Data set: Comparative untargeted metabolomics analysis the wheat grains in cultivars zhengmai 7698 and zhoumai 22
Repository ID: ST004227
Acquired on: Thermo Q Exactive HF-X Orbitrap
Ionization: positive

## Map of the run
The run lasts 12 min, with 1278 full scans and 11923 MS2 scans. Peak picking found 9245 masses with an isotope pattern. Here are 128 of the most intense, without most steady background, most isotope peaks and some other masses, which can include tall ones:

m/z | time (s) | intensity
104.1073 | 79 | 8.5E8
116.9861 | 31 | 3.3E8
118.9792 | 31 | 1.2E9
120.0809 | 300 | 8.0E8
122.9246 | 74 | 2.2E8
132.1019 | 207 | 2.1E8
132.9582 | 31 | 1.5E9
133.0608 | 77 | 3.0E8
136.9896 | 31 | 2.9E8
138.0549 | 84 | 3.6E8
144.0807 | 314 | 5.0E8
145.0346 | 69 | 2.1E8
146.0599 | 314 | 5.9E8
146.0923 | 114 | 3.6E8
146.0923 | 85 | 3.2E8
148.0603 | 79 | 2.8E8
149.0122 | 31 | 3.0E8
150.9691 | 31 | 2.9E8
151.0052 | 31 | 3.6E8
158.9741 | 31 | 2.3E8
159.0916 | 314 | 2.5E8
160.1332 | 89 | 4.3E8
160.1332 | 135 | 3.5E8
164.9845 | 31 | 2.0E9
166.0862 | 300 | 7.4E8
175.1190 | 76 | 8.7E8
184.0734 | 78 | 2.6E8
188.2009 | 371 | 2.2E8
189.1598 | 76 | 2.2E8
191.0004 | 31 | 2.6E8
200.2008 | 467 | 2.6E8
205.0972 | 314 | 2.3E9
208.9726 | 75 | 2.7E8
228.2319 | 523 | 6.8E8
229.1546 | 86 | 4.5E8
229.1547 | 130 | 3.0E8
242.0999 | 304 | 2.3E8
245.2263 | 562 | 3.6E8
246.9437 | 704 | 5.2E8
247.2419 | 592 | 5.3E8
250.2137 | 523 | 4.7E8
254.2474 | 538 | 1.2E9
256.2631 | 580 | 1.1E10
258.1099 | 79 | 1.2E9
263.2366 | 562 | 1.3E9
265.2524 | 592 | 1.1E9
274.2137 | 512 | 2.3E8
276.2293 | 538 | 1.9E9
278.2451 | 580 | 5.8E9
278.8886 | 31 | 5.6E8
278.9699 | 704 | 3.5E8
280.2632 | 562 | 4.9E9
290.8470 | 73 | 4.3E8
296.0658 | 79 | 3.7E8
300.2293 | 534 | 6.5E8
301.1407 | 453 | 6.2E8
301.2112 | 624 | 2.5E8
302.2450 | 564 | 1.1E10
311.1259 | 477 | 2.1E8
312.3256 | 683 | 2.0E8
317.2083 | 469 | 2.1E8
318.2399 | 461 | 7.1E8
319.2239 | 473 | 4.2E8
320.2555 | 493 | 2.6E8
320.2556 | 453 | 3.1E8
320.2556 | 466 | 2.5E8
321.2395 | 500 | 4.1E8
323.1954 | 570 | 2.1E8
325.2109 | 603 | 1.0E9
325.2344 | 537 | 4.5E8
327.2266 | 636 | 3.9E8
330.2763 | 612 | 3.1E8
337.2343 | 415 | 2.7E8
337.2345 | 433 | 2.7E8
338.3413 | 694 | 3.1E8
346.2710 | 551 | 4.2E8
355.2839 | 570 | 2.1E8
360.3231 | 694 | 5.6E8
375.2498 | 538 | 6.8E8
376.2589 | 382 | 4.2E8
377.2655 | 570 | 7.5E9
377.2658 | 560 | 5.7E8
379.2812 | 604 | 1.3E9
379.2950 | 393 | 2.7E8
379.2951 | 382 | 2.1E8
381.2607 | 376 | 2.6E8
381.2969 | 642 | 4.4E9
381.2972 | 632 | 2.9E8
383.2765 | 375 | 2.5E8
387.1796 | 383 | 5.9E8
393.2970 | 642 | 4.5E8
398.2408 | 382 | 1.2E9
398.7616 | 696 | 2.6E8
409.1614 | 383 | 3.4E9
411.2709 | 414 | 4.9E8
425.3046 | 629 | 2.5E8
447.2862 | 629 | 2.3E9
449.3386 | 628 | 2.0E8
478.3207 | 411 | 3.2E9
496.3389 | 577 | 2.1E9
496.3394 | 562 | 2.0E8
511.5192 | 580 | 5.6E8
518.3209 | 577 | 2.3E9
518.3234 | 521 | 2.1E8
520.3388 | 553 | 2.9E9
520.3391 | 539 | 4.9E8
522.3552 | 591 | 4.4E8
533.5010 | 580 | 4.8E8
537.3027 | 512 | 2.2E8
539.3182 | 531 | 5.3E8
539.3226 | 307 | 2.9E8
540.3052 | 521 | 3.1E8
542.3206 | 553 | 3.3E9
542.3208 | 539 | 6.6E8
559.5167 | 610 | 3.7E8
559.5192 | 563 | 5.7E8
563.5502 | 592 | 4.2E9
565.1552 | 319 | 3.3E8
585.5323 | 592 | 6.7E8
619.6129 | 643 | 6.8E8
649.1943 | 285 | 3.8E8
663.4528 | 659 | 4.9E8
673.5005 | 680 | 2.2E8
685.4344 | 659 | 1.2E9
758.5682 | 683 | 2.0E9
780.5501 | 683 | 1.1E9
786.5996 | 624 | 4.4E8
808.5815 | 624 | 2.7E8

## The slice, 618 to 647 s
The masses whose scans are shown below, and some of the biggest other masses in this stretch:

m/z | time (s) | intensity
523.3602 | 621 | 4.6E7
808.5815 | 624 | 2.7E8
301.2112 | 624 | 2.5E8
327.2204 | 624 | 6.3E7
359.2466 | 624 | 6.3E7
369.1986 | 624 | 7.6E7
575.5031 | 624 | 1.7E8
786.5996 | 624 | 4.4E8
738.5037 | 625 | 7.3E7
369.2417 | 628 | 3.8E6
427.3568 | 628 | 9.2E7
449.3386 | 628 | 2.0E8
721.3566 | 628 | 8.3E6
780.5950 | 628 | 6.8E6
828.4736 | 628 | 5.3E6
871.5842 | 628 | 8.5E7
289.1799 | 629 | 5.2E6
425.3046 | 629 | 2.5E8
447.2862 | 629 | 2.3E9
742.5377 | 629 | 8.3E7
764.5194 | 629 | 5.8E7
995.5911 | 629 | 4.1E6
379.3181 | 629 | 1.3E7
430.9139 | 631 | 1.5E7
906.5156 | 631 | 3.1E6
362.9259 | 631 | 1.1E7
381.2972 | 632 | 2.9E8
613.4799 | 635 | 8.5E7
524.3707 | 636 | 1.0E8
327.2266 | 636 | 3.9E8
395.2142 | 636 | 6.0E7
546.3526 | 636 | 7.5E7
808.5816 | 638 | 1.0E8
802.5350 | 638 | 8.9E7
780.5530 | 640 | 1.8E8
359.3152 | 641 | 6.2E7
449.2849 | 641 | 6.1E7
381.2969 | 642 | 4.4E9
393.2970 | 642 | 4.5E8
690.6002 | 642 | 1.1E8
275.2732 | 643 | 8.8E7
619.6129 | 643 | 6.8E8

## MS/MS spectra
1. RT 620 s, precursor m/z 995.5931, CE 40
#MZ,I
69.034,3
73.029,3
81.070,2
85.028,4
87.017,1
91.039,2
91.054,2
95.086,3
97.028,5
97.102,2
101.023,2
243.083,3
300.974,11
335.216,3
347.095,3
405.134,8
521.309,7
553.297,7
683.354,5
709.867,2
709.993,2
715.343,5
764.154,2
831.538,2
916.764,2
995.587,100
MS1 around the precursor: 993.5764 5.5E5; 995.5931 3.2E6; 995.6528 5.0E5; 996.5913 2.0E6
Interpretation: Small ions: 101.023 C4H5O3+, 97.102 C7H13+, 95.086 C7H11+, 91.054 C7H7+, 91.039 C3H7O3+, 85.028 C4H5O2+, 81.070 C6H9+, 73.029 C3H5O2+, 69.034 C4H5O+. No formula scored well. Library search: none.

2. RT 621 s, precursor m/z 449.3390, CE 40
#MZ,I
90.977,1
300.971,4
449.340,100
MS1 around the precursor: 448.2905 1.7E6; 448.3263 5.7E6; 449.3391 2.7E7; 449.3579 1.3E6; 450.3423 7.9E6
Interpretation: Ion formula C29H46NaO2+; adduct and structure open. Another ion of the same compound would help confirm this.

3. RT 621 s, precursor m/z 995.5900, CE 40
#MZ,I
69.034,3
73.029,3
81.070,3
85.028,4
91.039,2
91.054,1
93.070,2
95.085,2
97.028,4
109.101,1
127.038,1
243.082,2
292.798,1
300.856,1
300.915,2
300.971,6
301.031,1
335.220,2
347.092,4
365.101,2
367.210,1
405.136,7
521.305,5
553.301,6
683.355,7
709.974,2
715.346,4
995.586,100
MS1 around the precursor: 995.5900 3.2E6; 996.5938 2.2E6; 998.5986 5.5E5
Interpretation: Small ions: 109.101 C8H13+, 95.085 C7H11+, 93.070 C7H9+, 91.054 C7H7+, 91.039 C3H7O3+, 85.028 C4H5O2+, 81.070 C6H9+, 73.029 C3H5O2+, 69.034 C4H5O+. No formula scored well. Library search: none.

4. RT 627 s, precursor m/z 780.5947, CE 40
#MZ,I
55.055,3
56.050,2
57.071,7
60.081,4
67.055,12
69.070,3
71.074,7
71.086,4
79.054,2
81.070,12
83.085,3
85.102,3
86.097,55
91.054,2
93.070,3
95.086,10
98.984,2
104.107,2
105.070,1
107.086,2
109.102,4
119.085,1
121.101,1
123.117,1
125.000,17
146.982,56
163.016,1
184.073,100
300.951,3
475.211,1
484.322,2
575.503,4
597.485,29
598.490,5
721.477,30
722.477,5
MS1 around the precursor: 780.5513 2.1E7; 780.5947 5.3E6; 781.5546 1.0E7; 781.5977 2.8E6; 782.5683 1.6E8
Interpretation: Small ions: 95.086 C7H11+, 86.097 C5H12N+, 81.070 C6H9+, 67.055 C5H7+, 57.071 C4H9+. No formula scored well. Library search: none. The spectrum may be mixed.

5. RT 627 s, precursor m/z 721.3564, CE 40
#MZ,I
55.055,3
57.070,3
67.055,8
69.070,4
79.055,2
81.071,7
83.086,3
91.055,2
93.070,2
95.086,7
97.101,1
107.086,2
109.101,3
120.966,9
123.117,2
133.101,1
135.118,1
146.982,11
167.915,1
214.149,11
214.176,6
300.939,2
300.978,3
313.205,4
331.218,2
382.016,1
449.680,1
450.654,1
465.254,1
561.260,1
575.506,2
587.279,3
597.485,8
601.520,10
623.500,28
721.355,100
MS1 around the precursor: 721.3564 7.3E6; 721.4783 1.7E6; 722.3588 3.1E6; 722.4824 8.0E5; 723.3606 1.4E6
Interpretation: Likely formula C39H54O11 ([M+Na]+, ion C39H54NaO11+).

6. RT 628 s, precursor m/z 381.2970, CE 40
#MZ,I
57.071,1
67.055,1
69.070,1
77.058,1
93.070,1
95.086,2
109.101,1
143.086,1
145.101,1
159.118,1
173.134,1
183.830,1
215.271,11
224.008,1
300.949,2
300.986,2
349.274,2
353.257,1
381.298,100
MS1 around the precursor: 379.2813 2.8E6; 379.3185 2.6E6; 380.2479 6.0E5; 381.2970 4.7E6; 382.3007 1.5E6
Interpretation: Best ion formula, uncertain: C21H42NaO4+. This scan alone may not settle the call.

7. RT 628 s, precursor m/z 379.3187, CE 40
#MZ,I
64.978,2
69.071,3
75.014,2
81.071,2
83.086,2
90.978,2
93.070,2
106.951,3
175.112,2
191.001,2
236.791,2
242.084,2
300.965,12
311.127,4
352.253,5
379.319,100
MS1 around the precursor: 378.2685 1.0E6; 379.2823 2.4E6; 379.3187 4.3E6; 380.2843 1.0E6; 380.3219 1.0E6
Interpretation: Small ions: 93.070 C7H9+, 83.086 C6H11+, 81.071 C6H9+, 69.071 C5H9+. No formula scored well. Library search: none.

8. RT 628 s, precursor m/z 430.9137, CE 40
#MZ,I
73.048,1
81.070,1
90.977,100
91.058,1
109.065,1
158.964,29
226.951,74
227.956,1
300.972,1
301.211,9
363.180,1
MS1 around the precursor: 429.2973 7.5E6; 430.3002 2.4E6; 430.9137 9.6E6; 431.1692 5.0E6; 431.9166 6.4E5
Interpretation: Reads as salt cluster ion. Confidence 0.80.

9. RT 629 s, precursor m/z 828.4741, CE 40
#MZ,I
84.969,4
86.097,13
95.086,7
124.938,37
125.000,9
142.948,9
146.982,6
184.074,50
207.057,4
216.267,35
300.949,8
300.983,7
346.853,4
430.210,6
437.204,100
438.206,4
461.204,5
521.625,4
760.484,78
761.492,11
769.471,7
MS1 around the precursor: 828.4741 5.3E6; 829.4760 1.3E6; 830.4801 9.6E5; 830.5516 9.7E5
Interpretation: Small ions: 95.086 C7H11+, 86.097 C5H12N+. No formula scored well. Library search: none.

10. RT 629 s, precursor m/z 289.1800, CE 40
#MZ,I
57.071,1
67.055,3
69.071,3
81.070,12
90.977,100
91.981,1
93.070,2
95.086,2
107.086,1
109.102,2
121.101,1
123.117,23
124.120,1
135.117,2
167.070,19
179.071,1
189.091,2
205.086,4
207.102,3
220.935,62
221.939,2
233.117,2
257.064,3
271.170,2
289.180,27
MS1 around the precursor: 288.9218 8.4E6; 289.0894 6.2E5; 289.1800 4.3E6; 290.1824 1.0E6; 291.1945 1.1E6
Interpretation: Best ion formula, uncertain: C18H25O3+. The call may need more than this one scan. Some main peaks are unassigned, so the spectrum may be mixed. The spectrum may be mixed.

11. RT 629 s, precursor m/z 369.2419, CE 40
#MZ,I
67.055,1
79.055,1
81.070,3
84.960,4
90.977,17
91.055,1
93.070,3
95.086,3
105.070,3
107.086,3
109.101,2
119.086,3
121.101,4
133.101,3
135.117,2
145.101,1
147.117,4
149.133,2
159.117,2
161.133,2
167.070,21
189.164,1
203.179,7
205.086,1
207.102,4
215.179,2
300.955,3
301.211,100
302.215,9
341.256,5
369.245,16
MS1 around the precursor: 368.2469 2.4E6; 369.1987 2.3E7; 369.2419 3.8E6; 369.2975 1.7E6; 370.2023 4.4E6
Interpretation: Best ion formula, uncertain: C24H33O3+. The call may need more than this one scan. Some main peaks are unassigned, so the spectrum may be mixed. The spectrum may be mixed.

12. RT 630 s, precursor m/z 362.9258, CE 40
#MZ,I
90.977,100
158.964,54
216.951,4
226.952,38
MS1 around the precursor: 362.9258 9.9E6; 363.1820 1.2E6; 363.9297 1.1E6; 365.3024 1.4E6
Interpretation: Reads as salt cluster ion. Confidence 0.80.

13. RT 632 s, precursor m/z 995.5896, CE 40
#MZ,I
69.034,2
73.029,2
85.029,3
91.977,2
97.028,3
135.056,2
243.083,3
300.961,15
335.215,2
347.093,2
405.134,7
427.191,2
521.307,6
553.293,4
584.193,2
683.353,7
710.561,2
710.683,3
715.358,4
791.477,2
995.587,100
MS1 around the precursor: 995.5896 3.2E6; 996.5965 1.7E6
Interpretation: Small ions: 85.029 C4H5O2+, 73.029 C3H5O2+, 69.034 C4H5O+. No formula scored well. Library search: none.

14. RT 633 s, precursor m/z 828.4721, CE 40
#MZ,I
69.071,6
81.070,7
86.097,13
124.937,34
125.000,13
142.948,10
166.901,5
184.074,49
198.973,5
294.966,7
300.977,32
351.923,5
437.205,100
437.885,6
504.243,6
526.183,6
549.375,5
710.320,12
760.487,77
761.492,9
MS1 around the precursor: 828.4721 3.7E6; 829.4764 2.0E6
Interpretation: Small ions: 86.097 C5H12N+, 81.070 C6H9+. No formula scored well. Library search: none.

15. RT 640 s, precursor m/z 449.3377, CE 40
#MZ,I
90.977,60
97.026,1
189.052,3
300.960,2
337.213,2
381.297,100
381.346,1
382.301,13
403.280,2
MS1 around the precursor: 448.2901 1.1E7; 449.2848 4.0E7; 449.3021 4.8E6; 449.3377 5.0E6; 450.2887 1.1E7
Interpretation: Best ion formula, uncertain: C29H46NaO2+. Another ion of the same compound would help confirm this. Some main peaks are unassigned, so the spectrum may be mixed. The spectrum may be mixed.

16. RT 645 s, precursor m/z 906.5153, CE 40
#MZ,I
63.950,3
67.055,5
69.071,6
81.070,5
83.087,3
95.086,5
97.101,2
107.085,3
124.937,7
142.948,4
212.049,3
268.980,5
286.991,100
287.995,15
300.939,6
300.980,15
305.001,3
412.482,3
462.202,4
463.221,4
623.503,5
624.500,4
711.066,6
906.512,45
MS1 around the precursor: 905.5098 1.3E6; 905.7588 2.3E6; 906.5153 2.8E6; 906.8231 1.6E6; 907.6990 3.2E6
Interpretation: Small ions: 81.070 C6H9+, 69.071 C5H9+, 67.055 C5H7+. No formula scored well. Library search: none.

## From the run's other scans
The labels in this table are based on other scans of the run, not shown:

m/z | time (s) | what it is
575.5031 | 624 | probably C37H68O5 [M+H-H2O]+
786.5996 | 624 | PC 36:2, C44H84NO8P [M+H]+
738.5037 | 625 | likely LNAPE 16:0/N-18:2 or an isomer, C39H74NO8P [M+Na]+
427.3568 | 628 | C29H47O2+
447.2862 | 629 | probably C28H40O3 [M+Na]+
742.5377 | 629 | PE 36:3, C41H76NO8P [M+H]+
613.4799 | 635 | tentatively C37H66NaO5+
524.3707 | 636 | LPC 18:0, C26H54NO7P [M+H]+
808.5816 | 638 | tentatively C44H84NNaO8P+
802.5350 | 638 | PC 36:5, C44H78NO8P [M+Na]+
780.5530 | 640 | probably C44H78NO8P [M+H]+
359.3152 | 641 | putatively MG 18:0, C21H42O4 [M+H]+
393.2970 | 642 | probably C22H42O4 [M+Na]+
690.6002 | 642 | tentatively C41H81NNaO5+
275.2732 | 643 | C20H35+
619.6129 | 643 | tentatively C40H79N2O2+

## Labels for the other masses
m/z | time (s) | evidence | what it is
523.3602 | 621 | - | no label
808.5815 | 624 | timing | probably [M+Na]+ of the molecule that gives 786.5996 (PC 36:2)
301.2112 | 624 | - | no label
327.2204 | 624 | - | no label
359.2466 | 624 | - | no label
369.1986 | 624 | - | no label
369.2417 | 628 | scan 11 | tentatively C24H33O3+ (the spectrum may be mixed)
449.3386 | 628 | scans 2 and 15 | probably C29H46NaO2+
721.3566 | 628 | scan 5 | probably C39H54O11 [M+Na]+
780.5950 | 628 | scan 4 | no label
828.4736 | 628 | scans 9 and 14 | no label
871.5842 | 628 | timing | probably [2M+Na]+ of the molecule that gives 447.2862 (C28H40O3)
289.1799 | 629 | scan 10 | tentatively C18H25O3+ (the spectrum may be mixed)
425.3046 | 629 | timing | probably [M+H]+ of the molecule that gives 447.2862 (C28H40O3)
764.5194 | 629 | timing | probably [M+Na]+ of the molecule that gives 742.5377 (PE 36:3)
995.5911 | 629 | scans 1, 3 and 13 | no label
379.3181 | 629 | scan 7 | no label
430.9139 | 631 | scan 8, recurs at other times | probably a salt cluster ion (perhaps background, or a peak's tail)
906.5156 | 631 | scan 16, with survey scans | probably an isotope peak of 905.5120
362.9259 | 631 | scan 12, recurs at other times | probably a salt cluster ion (perhaps background, or a peak's tail)
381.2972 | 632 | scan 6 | tentatively C21H42NaO4+
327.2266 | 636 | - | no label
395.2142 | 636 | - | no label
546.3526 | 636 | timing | probably [M+Na]+ of the molecule that gives 524.3707 (LPC 18:0)
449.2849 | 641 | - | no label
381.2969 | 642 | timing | probably [M+Na]+ of the molecule that gives 359.3152 (putatively MG 18:0)

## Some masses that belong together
- At 624 s, 2 masses probably come from one molecule, PC 36:2 (C44H84NO8P): 786.5996 [M+H]+ and 808.5815 [M+Na]+.
- At 629 s, 2 masses probably come from one molecule, PE 36:3 (C41H76NO8P): 742.5377 [M+H]+ and 764.5194 [M+Na]+.
- At 629 s, 3 masses probably come from one molecule, C28H40O3: 447.2862 [M+Na]+, 425.3046 [M+H]+ and 871.5842 [2M+Na]+.
- At 636 s, 2 masses probably come from one molecule, LPC 18:0 (C26H54NO7P): 524.3707 [M+H]+ and 546.3526 [M+Na]+.
- At 641 s, 2 masses probably come from one molecule, putatively MG 18:0 (C21H42O4): 359.3152 [M+H]+ and 381.2969 [M+Na]+.